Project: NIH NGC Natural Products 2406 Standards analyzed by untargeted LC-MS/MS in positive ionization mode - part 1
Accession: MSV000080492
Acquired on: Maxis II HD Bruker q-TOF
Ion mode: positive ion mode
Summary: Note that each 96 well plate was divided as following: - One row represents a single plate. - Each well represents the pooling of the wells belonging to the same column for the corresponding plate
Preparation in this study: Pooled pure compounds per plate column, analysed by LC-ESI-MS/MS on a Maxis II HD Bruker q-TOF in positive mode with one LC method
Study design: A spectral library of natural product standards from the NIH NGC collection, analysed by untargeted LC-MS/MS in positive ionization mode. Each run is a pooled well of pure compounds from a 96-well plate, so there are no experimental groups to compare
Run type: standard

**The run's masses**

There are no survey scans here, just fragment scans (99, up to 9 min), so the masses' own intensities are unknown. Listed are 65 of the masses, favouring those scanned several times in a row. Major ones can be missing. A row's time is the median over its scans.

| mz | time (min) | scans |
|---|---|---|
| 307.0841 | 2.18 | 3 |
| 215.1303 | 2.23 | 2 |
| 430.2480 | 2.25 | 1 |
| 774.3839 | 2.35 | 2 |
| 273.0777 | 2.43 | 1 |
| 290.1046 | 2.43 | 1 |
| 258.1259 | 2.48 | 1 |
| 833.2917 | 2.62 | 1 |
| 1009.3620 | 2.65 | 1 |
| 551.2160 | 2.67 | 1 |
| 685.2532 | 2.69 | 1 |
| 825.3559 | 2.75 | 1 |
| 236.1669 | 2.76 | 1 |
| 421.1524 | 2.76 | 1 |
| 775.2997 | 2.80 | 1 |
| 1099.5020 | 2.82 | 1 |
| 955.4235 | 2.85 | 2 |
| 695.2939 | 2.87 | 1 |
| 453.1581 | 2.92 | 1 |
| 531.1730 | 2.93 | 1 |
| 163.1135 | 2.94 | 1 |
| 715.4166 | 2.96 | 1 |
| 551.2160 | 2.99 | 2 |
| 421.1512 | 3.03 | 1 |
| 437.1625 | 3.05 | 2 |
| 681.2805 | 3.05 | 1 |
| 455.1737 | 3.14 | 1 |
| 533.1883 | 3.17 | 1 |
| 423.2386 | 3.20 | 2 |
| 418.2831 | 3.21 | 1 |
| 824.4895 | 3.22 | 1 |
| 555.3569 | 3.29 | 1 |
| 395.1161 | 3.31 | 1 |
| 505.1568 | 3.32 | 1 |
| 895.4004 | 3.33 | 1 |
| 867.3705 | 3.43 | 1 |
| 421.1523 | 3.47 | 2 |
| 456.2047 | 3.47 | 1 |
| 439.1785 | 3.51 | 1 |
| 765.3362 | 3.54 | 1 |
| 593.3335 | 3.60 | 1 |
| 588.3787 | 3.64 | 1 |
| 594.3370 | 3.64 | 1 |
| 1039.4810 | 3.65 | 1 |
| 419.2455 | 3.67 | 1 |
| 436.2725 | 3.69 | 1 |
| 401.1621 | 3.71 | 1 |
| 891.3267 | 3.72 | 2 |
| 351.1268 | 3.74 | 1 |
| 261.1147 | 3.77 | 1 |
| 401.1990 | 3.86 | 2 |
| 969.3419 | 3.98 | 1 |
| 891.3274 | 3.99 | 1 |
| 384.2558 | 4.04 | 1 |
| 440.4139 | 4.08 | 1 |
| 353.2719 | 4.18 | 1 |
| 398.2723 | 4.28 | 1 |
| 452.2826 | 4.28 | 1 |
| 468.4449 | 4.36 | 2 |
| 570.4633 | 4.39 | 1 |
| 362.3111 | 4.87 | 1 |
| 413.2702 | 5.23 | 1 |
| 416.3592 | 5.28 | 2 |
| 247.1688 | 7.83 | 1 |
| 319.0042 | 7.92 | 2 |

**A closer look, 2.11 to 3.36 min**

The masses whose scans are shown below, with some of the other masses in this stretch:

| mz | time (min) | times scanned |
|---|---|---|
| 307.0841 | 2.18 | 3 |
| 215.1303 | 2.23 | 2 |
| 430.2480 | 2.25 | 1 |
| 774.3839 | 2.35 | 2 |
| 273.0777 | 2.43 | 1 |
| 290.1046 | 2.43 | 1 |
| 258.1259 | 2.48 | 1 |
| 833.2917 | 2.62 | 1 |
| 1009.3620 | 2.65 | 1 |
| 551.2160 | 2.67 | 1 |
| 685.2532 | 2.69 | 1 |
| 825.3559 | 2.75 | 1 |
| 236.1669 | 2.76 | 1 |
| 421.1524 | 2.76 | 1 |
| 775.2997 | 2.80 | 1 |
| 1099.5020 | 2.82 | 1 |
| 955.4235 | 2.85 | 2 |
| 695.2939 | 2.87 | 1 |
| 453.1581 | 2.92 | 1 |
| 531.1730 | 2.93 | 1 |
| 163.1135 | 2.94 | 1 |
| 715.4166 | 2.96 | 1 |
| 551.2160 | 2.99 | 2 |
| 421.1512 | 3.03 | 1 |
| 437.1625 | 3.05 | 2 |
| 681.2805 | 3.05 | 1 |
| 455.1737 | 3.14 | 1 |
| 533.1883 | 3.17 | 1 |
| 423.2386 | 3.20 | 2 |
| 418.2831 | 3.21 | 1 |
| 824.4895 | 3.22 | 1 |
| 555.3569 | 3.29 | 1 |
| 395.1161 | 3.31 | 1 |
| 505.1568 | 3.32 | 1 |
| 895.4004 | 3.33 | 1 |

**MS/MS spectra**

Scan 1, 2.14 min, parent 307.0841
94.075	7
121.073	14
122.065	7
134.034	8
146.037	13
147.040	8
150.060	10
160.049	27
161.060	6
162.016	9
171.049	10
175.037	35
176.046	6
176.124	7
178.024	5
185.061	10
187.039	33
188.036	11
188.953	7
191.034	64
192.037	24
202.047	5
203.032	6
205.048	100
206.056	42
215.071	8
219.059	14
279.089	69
Ion C15H15O7+, likely [M+H]+ of C15H14O7; structure open. Confidence 0.87. Class: Coumarins and derivatives. A better scan would help confirm this.
Chance of each structure for C15H14O7 [M+H]+:
  Hydramicromelin D, COc1cc2oc(=O)ccc2cc1C1OC(=O)C(C)(O)C1O 0.40
  not listed 0.60
Peak formulas, by exact mass:
  279.089 C14H15O6+ (CO lost)
  215.071 C13H11O3+ (C2H4O4 lost)
  205.048 C11H9O4+ (C4H6O3 lost)
  203.032 C11H7O4+ (C4H8O3 lost)
  191.034 C10H7O4+ (C5H8O3 lost)
  187.039 C11H7O3+ (C4H8O4 lost)
  185.061 C12H9O2+ (C3H6O5 lost)
  161.060 C10H9O2+ (C5H6O5 lost)

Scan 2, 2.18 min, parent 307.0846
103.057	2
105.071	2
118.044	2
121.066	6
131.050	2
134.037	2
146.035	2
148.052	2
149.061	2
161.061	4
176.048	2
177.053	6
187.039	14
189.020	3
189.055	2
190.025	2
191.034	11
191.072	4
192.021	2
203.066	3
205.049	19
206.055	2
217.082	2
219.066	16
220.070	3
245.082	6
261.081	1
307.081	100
Ion C15H15O7+, likely [M+H]+ of C15H14O7; structure open. Confidence 0.90. Class: Coumarins and derivatives.
Chance of each structure for C15H14O7 [M+H]+:
  Hydramicromelin D, COc1cc2oc(=O)ccc2cc1C1OC(=O)C(C)(O)C1O 0.49
  not listed 0.51
Peak formulas, by exact mass:
  307.081 C15H15O7+ (precursor)
  245.082 C14H13O4+ (CH2O3 lost)
  219.066 C12H11O4+ (C3H4O3 lost)
  205.049 C11H9O4+ (C4H6O3 lost)
  191.072 C11H11O3+ (C4H4O4 lost)
  191.034 C10H7O4+ (C5H8O3 lost)
  189.055 C11H9O3+ (C4H6O4 lost)
  187.039 C11H7O3+ (C4H8O4 lost)
  177.053 C10H9O3+ (C5H6O4 lost)
  161.061 C10H9O2+ (C5H6O5 lost)
  149.061 C9H9O2+ (C6H6O5 lost)
  131.050 C9H7O+ (C6H8O6 lost)
  121.066 C8H9O+ (C7H6O6 lost)
  105.071 C8H9+

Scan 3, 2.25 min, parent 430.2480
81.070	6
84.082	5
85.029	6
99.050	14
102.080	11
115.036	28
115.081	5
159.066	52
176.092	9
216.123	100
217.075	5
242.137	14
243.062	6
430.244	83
[M+H]+ of C21H35NO8, probably COC(=O)CCC(=O)OCCN1C(C)(C)CC(OC(=O)CCC(=O)OC)CC1(C)C. Confidence 0.75.
Chance of each structure for C21H35NO8 [M+H]+:
  COC(=O)CCC(=O)OCCN1C(C)(C)CC(OC(=O)CCC(=O)OC)CC1(C)C 0.75
  not listed 0.25
Peak formulas, by exact mass:
  430.244 C21H36NO8+ (precursor)
  242.137 C12H20NO4+ (C9H16O4 lost)
  216.123 C10H18NO4+
  176.092 C7H14NO4+
  159.066 C7H11O4+ (*CCOC(=O)CCC(=O)OC)
  85.029 C4H5O2+
  84.082 C5H10N+ tetrahydropyridinium (piperidine type)
  81.070 C6H9+

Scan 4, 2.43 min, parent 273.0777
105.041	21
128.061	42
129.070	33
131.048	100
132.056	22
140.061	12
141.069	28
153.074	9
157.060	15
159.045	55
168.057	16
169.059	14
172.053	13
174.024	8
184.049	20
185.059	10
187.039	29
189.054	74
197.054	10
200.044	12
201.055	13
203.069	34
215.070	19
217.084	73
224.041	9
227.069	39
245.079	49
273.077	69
[M+H]+ of C15H12O5; a weak lead is 7-methoxy-8-(3-methyl-5-oxo-2H-furan-4-yl)chromen-2-one, COc1ccc2ccc(=O)oc2c1C1=C(C)COC1=O or something close to it. Confidence 0.56. Class: Coumarins and derivatives.
Chance of each structure for C15H12O5 [M+H]+:
  7-methoxy-8-(3-methyl-5-oxo-2H-furan-4-yl)chromen-2-one, COc1ccc2ccc(=O)oc2c1C1=C(C)COC1=O 0.40
  7-methoxy-8-(4-methyl-5-oxo-2H-furan-3-yl)chromen-2-one, COc1ccc2ccc(=O)oc2c1C1=C(C)C(=O)OC1 0.08
  C=C(C=O)C1OC1c1c(OC)ccc2ccc(=O)oc12 (in silico) 0.03
  not listed 0.49
Peak formulas, by exact mass:
  273.077 C15H13O5+ (precursor)
  245.079 C14H13O4+ (CO lost)
  227.069 C14H11O3+ (CH2O2 lost)
  217.084 C13H13O3+ (C2O2 lost)
  215.070 C13H11O3+ (C2H2O2 lost)
  203.069 C12H11O3+ (C3H2O2 lost)
  201.055 C12H9O3+ (C3H4O2 lost)
  189.054 C11H9O3+ (C4H4O2 lost)
  187.039 C11H7O3+ (C4H6O2 lost)
  185.059 C12H9O2+ (C3H4O3 lost)
  159.045 C10H7O2+ (C5H6O3 lost)
  141.069 C11H9+ (C4H4O5 lost)
  131.048 C9H7O+ (C6H6O4 lost)
  129.070 C10H9+ (C5H4O5 lost)

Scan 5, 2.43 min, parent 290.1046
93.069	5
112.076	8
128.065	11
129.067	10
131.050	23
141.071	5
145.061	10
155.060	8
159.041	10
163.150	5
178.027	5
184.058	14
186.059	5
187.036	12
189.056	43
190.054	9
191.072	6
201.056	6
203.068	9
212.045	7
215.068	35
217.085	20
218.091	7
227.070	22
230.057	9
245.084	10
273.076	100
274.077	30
Elutes with scan 4, and together they fit one molecule, C15H12O5, as [M+H]+ there and [M+NH4]+ here. That would make the ion C15H16NO5+.
Chance of each structure for C15H12O5 [M+NH4]+:
  7-methoxy-8-(3-methyl-5-oxo-2H-furan-4-yl)chromen-2-one, COc1ccc2ccc(=O)oc2c1C1=C(C)COC1=O 0.14
  7-methoxy-8-(4-methyl-5-oxo-2H-furan-3-yl)chromen-2-one, COc1ccc2ccc(=O)oc2c1C1=C(C)C(=O)OC1 0.05
  not listed 0.81
Peak formulas, by exact mass:
  273.076 C15H13O5+ (NH3 lost)
  227.070 C14H11O3+ (CH5NO2 lost)
  217.085 C13H13O3+ (C2H3NO2 lost)
  203.068 C12H11O3+ (C3H5NO2 lost)
  201.056 C12H9O3+ (C3H7NO2 lost)
  191.072 C11H11O3+ (C4H5NO2 lost)
  189.056 C11H9O3+ (C4H7NO2 lost)
  184.058 C8H10NO4+ (C7H6O lost)
  141.071 C11H9+ (C4H7NO5 lost)
  131.050 C9H7O+ (C6H9NO4 lost)
  93.069 C7H9+ (C8H7NO5 lost)

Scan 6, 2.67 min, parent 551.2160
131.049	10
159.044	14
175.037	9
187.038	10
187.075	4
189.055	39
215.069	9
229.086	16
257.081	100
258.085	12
Tentative composition C27H35O12+. Confidence 0.54.
Peak formulas, by exact mass:
  257.081 C15H13O4+
  229.086 C14H13O3+
  215.069 C13H11O3+
  189.055 C11H9O3+
  187.075 C12H11O2+
  187.038 C11H7O3+
  175.037 C10H7O3+
  159.044 C10H7O2+
  131.049 C9H7O+

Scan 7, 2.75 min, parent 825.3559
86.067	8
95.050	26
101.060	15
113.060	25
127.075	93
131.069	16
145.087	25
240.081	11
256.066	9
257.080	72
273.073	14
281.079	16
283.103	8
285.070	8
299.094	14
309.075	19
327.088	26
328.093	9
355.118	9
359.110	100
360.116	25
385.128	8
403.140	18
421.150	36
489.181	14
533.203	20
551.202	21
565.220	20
Tentative composition C40H57O18+. Confidence 0.63.
Chance of each structure for C40H56O18 [M+H]+:
  COC(C(=O)C(O)C(C)O)C1Cc2cc3cc(O)c(C)c(O)c3c(O)c2C(=O)C1OC1CC(OC2CC(OC3CC(C)(O)C(O)C(C)O3)C(O)C(C)O2)C(O)C(C)O1 0.34
  not listed 0.66
Peak formulas, by exact mass:
  551.202 C23H35O15+
  421.150 C21H25O9+
  385.128 C21H21O7+
  355.118 C20H19O6+
  309.075 C18H13O5+
  283.103 C10H19O9+
  281.079 C17H13O4+
  257.080 C15H13O4+
  145.087 C7H13O3+
  131.069 C6H11O3+
  127.075 C7H11O2+
  113.060 C6H9O2+
  101.060 C5H9O2+
  95.050 C6H7O+

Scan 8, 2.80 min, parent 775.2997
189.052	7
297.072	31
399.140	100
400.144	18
Composition C40H48NaO14+; not identified further. Confidence 0.92. Class: Coumarins and derivatives.
Chance of each structure for C20H24O7 [2M+Na]+:
  COc1cc2c(c3oc(=O)ccc13)C(OC(=O)CC(C)C)C(O)C(C)(C)O2 (in silico) 0.06
  Grandmarin isovalerate, COc1cc2c(c3oc(=O)ccc13)C(O)C(OC(=O)CC(C)C)C(C)(C)O2 0.05
  not listed 0.89
Peak formulas, by exact mass:
  189.052 C9H10NaO3+

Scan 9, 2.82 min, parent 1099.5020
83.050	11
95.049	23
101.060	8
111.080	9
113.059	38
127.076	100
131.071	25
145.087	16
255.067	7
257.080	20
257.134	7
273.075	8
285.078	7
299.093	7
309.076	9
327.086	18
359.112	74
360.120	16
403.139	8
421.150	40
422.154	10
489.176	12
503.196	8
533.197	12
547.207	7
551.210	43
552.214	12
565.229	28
[M+H]+ of C53H78O24, probably COC(C(=O)C(O)C(C)O)C1Cc2cc3cc(OC4CC(OC5CC(O)C(O)C(C)O5)C(OC)C(C)O4)c(C)c(O)c3c(O)c2C(=O)C1OC1CC(OC2CC(OC3CC(C)(O)C(O)C(C)O3)C(O)C(C)O2)C(O)C(C)O1. Confidence 0.80. Class: Organooxygen compounds.
Chance of each structure for C53H78O24 [M+H]+:
  COC(C(=O)C(O)C(C)O)C1Cc2cc3cc(OC4CC(OC5CC(O)C(O)C(C)O5)C(OC)C(C)O4)c(C)c(O)c3c(O)c2C(=O)C1OC1CC(OC2CC(OC3CC(C)(O)C(O)C(C)O3)C(O)C(C)O2)C(O)C(C)O1 0.80
  COC(C(=O)C(O)C(C)O)C1Cc2cc3cc(OC4CC(OC5CC(O)C(OC)C(C)O5)C(O)C(C)O4)c(C)c(O)c3c(O)c2C(=O)C1OC1CC(OC2CC(OC3CC(C)(O)C(O)C(C)O3)C(O)C(C)O2)C(O)C(C)O1 0.08
  not listed 0.12
Peak formulas, by exact mass:
  421.150 C21H25O9+
  403.139 C21H23O8+
  359.112 C19H19O7+
  327.086 C18H15O6+
  309.076 C18H13O5+
  299.093 C17H15O5+
  285.078 C16H13O5+
  273.075 C15H13O5+
  257.134 C20H17+
  257.080 C15H13O4+
  255.067 C15H11O4+
  145.087 C7H13O3+ (*C1CC(C)(O)C(O)C(C)O1)
  131.071 C6H11O3+ (*C1CC(O)C(O)C(C)O1)
  127.076 C7H11O2+
  113.059 C6H9O2+
  111.080 C7H11O+
  101.060 C5H9O2+
  95.049 C6H7O+
  83.050 C5H7O+

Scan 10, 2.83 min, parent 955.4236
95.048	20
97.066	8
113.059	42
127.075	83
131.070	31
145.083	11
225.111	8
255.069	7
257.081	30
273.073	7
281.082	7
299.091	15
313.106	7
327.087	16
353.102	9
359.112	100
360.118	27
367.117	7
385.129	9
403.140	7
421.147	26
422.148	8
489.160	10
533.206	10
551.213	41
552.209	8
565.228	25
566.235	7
[M+H]+ of C46H66O21; a weak lead is Deoliosyl-3C-mycarosyl-mithramycin, COC(C(=O)C(O)C(C)O)C1Cc2cc3cc(OC4CC(OC5CC(O)C(O)C(C)O5)C(O)C(C)O4)c(C)c(O)c3c(O)c2C(=O)C1OC1CC(OC2CC(C)(O)C(O)C(C)O2)C(O)C(C)O1 or something close to it. Confidence 0.50.
Peak formulas, by exact mass:
  385.129 C21H21O7+
  367.117 C21H19O6+
  359.112 C19H19O7+
  353.102 C20H17O6+
  327.087 C18H15O6+
  313.106 C18H17O5+
  299.091 C17H15O5+
  281.082 C17H13O4+
  257.081 C15H13O4+
  255.069 C8H15O9+
  225.111 C12H17O4+
  131.070 C6H11O3+
  127.075 C7H11O2+
  113.059 C6H9O2+
  97.066 C6H9O+
  95.048 C6H7O+

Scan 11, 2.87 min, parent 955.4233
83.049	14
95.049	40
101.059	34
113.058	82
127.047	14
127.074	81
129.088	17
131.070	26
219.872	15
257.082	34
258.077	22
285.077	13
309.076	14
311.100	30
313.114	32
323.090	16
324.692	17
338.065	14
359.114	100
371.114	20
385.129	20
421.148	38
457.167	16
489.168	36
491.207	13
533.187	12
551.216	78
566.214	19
Tentative composition C46H67O21+. Confidence 0.66.
Chance of each structure for C46H66O21 [M+H]+:
  3A-deolivosyl-mithramycin, COC(C(=O)C(O)C(C)O)C1Cc2cc3cc(OC4CC(O)C(O)C(C)O4)c(C)c(O)c3c(O)c2C(=O)C1OC1CC(OC2CC(OC3CC(C)(O)C(O)C(C)O3)C(O)C(C)O2)C(O)C(C)O1 0.34
  Deoliosyl-3C-mycarosyl-mithramycin, COC(C(=O)C(O)C(C)O)C1Cc2cc3cc(OC4CC(OC5CC(O)C(O)C(C)O5)C(O)C(C)O4)c(C)c(O)c3c(O)c2C(=O)C1OC1CC(OC2CC(C)(O)C(O)C(C)O2)C(O)C(C)O1 0.20
  COC(C(=O)C(O)C(C)O)C1Cc2cc3cc(OC4CC(O)C(O)C(C)O4)c(C)c(O)c3c(O)c2C(=O)C1OC1CC(OC2CC(O)C(OC3CC(C)(O)C(O)C(C)O3)C(C)O2)C(O)C(C)O1 0.09
  not listed 0.37
Peak formulas, by exact mass:
  533.187 C23H33O14+
  385.129 C21H21O7+
  359.114 C19H19O7+
  323.090 C19H15O5+
  313.114 C11H21O10+
  311.100 C11H19O10+
  309.076 C18H13O5+
  285.077 C16H13O5+
  257.082 C15H13O4+
  131.070 C6H11O3+
  127.074 C7H11O2+
  113.058 C6H9O2+
  101.059 C5H9O2+
  95.049 C6H7O+
  83.049 C5H7O+

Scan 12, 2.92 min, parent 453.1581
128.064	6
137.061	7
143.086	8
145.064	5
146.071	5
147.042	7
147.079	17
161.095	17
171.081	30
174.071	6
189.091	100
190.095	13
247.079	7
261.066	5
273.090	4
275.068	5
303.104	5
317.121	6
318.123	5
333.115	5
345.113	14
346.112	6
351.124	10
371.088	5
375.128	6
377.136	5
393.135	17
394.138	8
Tentative composition C25H25O8+. Confidence 0.78.
Peak formulas, by exact mass:
  393.135 C23H21O6+ (C2H4O2 lost)
  377.136 C23H21O5+ (C2H4O3 lost)
  371.088 C23H15O5+
  351.124 C21H19O5+ (C4H6O3 lost)
  345.113 C22H17O4+ (C3H8O4 lost)
  333.115 C21H17O4+ (C4H8O4 lost)
  275.068 C18H11O3+ (C7H14O5 lost)
  273.090 C19H13O2+ (C6H12O6 lost)
  247.079 C10H15O7+
  189.091 C12H13O2+
  171.081 C12H11O+
  161.095 C11H13O+
  147.079 C10H11O+
  147.042 C9H7O2+
  145.064 C10H9O+
  143.086 C11H11+
  137.061 C8H9O2+

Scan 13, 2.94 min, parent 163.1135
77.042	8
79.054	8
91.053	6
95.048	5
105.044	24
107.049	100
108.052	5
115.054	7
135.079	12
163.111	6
Composition C11H15O+; not identified further. Confidence 1.00.
Peak formulas, by exact mass:
  163.111 C11H15O+ (precursor)
  135.079 C9H11O+ (C2H4 lost)
  115.054 C9H7+
  107.049 C7H7O+ (C4H8 lost)
  95.048 C6H7O+ (C5H8 lost)
  91.053 C7H7+ (C4H8O lost)
  79.054 C6H7+ (C5H8O lost)

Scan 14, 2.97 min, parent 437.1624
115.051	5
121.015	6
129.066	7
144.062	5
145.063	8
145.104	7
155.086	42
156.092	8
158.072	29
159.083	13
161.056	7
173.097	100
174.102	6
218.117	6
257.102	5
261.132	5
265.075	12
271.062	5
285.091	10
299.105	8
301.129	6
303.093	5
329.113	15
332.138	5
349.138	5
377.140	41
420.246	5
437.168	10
Tentative composition C25H25O7+. Confidence 0.64.
Peak formulas, by exact mass:
  377.140 C23H21O5+ (C2H4O2 lost)
  299.105 C21H15O2+ (C4H10O5 lost)
  285.091 C20H13O2+ (C5H12O5 lost)
  271.062 C15H11O5+ (C10H14O2 lost)
  257.102 C12H17O6+ (C13H8O lost)
  173.097 C12H13O+
  155.086 C12H11+

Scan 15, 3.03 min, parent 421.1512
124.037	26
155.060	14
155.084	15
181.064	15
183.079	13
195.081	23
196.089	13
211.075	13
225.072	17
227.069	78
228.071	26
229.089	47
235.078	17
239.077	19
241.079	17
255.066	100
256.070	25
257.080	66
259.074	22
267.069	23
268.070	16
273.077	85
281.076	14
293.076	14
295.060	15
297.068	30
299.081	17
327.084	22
Tentative composition C21H25O9+. Confidence 0.52.
Peak formulas, by exact mass:
  327.084 C18H15O6+
  273.077 C15H13O5+ (C6H12O4 lost)
  267.069 C9H15O9+ (C12H10 lost)
  259.074 C18H11O2+
  257.080 C15H13O4+ (C6H12O5 lost)
  255.066 C15H11O4+ (C6H14O5 lost)
  239.077 C8H15O8+ (C13H10O lost)
  229.089 C14H13O3+ (C7H12O6 lost)
  227.069 C14H11O3+ (C7H14O6 lost)
  211.075 C14H11O2+
  195.081 C14H11O+
  183.079 C13H11O+
  181.064 C13H9O+

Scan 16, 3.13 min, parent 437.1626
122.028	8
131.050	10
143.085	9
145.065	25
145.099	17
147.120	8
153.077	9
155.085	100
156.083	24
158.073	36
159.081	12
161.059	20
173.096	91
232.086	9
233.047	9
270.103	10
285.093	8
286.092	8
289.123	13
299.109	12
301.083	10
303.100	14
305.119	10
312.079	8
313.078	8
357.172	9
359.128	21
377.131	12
Ion C25H25O7+, likely [M+H]+ of C25H24O7; structure open. A better scan would help confirm this. Confidence 0.82.
Peak formulas, by exact mass:
  359.128 C23H19O4+ (C2H6O3 lost)
  305.119 C20H17O3+ (C5H8O4 lost)
  303.100 C20H15O3+ (C5H10O4 lost)
  301.083 C20H13O3+ (C5H12O4 lost)
  289.123 C20H17O2+ (C5H8O5 lost)
  285.093 C20H13O2+ (C5H12O5 lost)
  173.096 C12H13O+
  161.059 C10H9O2+
  159.081 C11H11O+
  155.085 C12H11+
  153.077 C5H13O5+
  145.065 C10H9O+
  143.085 C11H11+
  131.050 C9H7O+

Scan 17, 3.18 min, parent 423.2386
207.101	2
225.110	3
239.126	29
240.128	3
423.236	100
Tentatively Bonactin, CCC(O)CC1CCC(C(C)C(=O)OC(C)CC2CCC(C(C)C(=O)O)O2)O1 (C21H36O7, [M+Na]+). Confidence 0.61. Class: Carboxylic acids and derivatives.
Chance of each structure for C21H36O7 [M+Na]+:
  Bonactin, CCC(O)CC1CCC(C(C)C(=O)OC(C)CC2CCC(C(C)C(=O)O)O2)O1 0.61
  homononactyl nonactate, CCC(CC1CCC(C(C)C(=O)O)O1)OC(=O)C(C)C1CCC(CC(C)O)O1 0.12
  Feigrisolide C, CCC(O)CC1CCC(O)C(C)C(=O)OC(C)CC2CCC(O2)C(C)C(=O)O1 0.05
  COC(=O)C(C)C1CCC(CC(C)OC(=O)C(C)C2CCC(CC(C)O)O2)O1 (in silico) 0.03
  not listed 0.19

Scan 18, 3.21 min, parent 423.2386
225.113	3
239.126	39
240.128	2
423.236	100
Tentatively Bonactin, CCC(O)CC1CCC(C(C)C(=O)OC(C)CC2CCC(C(C)C(=O)O)O2)O1 (C21H36O7, [M+Na]+). Confidence 0.59. Class: Carboxylic acids and derivatives.
Chance of each structure for C21H36O7 [M+Na]+:
  Bonactin, CCC(O)CC1CCC(C(C)C(=O)OC(C)CC2CCC(C(C)C(=O)O)O2)O1 0.59
  homononactyl nonactate, CCC(CC1CCC(C(C)C(=O)O)O1)OC(=O)C(C)C1CCC(CC(C)O)O1 0.12
  Feigrisolide C, CCC(O)CC1CCC(O)C(C)C(=O)OC(C)CC2CCC(O2)C(C)C(=O)O1 0.05
  COC(=O)C(C)C1CCC(CC(C)OC(=O)C(C)C2CCC(CC(C)O)O2)O1 (in silico) 0.03
  not listed 0.21
Peak formulas, by exact mass:
  423.236 C21H36NaO7+ (precursor)
  225.113 C12H17O4+ (C9H19NaO3 lost)

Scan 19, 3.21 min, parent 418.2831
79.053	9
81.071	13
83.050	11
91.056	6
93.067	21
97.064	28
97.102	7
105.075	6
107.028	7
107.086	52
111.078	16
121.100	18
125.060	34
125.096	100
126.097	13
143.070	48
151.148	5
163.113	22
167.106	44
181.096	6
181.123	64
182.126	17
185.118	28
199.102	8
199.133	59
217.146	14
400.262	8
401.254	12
Elutes with scan 17, and the two masses fit one molecule, C21H36O7, as [M+Na]+ there and [M+NH4]+ here. That would make the ion C21H40NO7+.
Chance of each structure for C21H36O7 [M+NH4]+:
  Bonactin, CCC(O)CC1CCC(C(C)C(=O)OC(C)CC2CCC(C(C)C(=O)O)O2)O1 0.24
  homononactyl nonactate, CCC(CC1CCC(C(C)C(=O)O)O1)OC(=O)C(C)C1CCC(CC(C)O)O1 0.08
  Feigrisolide C, CCC(O)CC1CCC(O)C(C)C(=O)OC(C)CC2CCC(O2)C(C)C(=O)O1 0.07
  not listed 0.61
Peak formulas, by exact mass:
  401.254 C21H37O7+ (NH3 lost)
  199.133 C11H19O3+
  185.118 C10H17O3+
  181.123 C11H17O2+
  167.106 C10H15O2+
  163.113 C11H15O+
  151.148 C11H19+
  143.070 C7H11O3+
  125.096 C8H13O+
  125.060 C7H9O2+
  121.100 C9H13+
  107.086 C8H11+
  97.102 C7H13+
  97.064 C6H9O+
  91.056 C7H7+
  83.050 C5H7O+
  81.071 C6H9+
  79.053 C6H7+

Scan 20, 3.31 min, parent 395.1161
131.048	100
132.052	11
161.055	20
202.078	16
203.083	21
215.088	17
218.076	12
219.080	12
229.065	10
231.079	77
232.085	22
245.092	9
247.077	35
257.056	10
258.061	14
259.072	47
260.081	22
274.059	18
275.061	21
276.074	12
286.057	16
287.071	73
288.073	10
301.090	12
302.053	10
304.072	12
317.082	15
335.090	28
[M+H-H2O]+ of C22H20O8, probably Austocystin D, CC(C)(O)CCc1ccc(O)c2c(=O)c3c(O)c4c(cc3oc12)OC1OC=CC41O. A better scan would help confirm this. Confidence 0.82.
Chance of each structure for C22H20O8 [M+H-H2O]+:
  Austocystin D, CC(C)(O)CCc1ccc(O)c2c(=O)c3c(O)c4c(cc3oc12)OC1OC=CC41O 0.82
  not listed 0.18
Peak formulas, by exact mass:
  335.090 C20H15O5+ (C2H4O2 lost)
  317.082 C20H13O4+ (C2H6O3 lost)
  301.090 C20H13O3+ (C2H6O4 lost)
  287.071 C19H11O3+ (C3H8O4 lost)
  259.072 C18H11O2+ (C4H8O5 lost)
  247.077 C17H11O2+ (C5H8O5 lost)
  231.079 C17H11O+ (C5H8O6 lost)
  229.065 C17H9O+ (C5H10O6 lost)
  219.080 C16H11O+ (C6H8O6 lost)
  131.048 C9H7O+

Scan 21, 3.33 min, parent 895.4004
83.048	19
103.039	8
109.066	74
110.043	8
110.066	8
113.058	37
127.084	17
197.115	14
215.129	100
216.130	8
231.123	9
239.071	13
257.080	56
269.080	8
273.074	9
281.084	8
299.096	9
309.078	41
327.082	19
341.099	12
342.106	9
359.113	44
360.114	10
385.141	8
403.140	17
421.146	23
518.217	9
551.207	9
Tentative composition C46H64NaO16+. Another ion of the same compound would help confirm this. Confidence 0.50.
Peak formulas, by exact mass:
  299.096 C10H19O10+
  239.071 C15H11O3+
  215.129 C11H19O4+
  109.066 C7H9O+
  103.039 C4H7O3+

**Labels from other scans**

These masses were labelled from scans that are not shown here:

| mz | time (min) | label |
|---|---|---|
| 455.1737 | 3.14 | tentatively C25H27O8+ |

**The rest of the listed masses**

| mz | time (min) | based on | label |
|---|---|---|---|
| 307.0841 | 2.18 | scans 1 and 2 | probably C15H14O7 [M+H]+ |
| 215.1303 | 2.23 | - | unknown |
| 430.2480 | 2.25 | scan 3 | likely COC(=O)CCC(=O)OCCN1C(C)(C)CC(OC(=O)CCC(=O)OC)CC1(C)C, C21H35NO8 [M+H]+, usually a lab contaminant |
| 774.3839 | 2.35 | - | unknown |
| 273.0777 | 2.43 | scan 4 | tentatively 7-methoxy-8-(3-methyl-5-oxo-2H-furan-4-yl)chromen-2-one or an isomer, C15H12O5 [M+H]+ |
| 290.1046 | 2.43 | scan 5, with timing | probably [M+NH4]+ of the molecule that gives 273.0777 (C15H12O5) |
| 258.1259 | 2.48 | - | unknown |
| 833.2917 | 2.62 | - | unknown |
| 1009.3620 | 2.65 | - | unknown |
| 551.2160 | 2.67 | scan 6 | tentatively C27H35O12+ |
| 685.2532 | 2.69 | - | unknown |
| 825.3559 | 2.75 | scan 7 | tentatively C40H57O18+ |
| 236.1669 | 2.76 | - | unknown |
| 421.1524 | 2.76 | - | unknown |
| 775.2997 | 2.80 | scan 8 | C40H48NaO14+ |
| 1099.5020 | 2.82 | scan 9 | likely COC(C(=O)C(O)C(C)O)C1Cc2cc3cc(OC4CC(OC5CC(O)C(O)C(C)O5)C(OC)C(C)O4)c(C)c(O)c3c(O)c2C(=O)C1OC1CC(OC2CC(OC3CC(C)(O)C(O)C(C)O3)C(O)C(C)O2)C(O)C(C)O1, C53H78O24 [M+H]+ |
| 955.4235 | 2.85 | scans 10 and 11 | tentatively Deoliosyl-3C-mycarosyl-mithramycin or an isomer, C46H66O21 [M+H]+ |
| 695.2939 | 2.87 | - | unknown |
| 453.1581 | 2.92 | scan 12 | tentatively C25H25O8+ |
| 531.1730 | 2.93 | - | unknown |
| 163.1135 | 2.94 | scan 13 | C11H15O+ |
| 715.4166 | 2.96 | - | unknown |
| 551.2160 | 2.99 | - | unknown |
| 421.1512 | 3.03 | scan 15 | tentatively C21H25O9+ |
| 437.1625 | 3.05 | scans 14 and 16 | probably C25H24O7 [M+H]+ |
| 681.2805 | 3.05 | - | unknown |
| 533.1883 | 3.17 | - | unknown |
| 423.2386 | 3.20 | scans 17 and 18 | tentatively Bonactin, C21H36O7 [M+Na]+ |
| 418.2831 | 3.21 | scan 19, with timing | probably [M+NH4]+ of the molecule that gives 423.2386 (tentatively Bonactin) |
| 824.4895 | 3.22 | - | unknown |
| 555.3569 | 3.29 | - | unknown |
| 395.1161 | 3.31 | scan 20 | likely Austocystin D, C22H20O8 [M+H-H2O]+ |
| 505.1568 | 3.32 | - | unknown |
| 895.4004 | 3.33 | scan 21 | tentatively C46H64NaO16+ |

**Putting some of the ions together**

- At 2.43 min, 2 masses probably come from one molecule, tentatively 7-methoxy-8-(3-methyl-5-oxo-2H-furan-4-yl)chromen-2-one or an isomer (C15H12O5): 273.0777 [M+H]+ and 290.1046 [M+NH4]+.
- At 3.20 min, 2 masses probably come from one molecule, tentatively Bonactin (C21H36O7): 423.2386 [M+Na]+ and 418.2831 [M+NH4]+.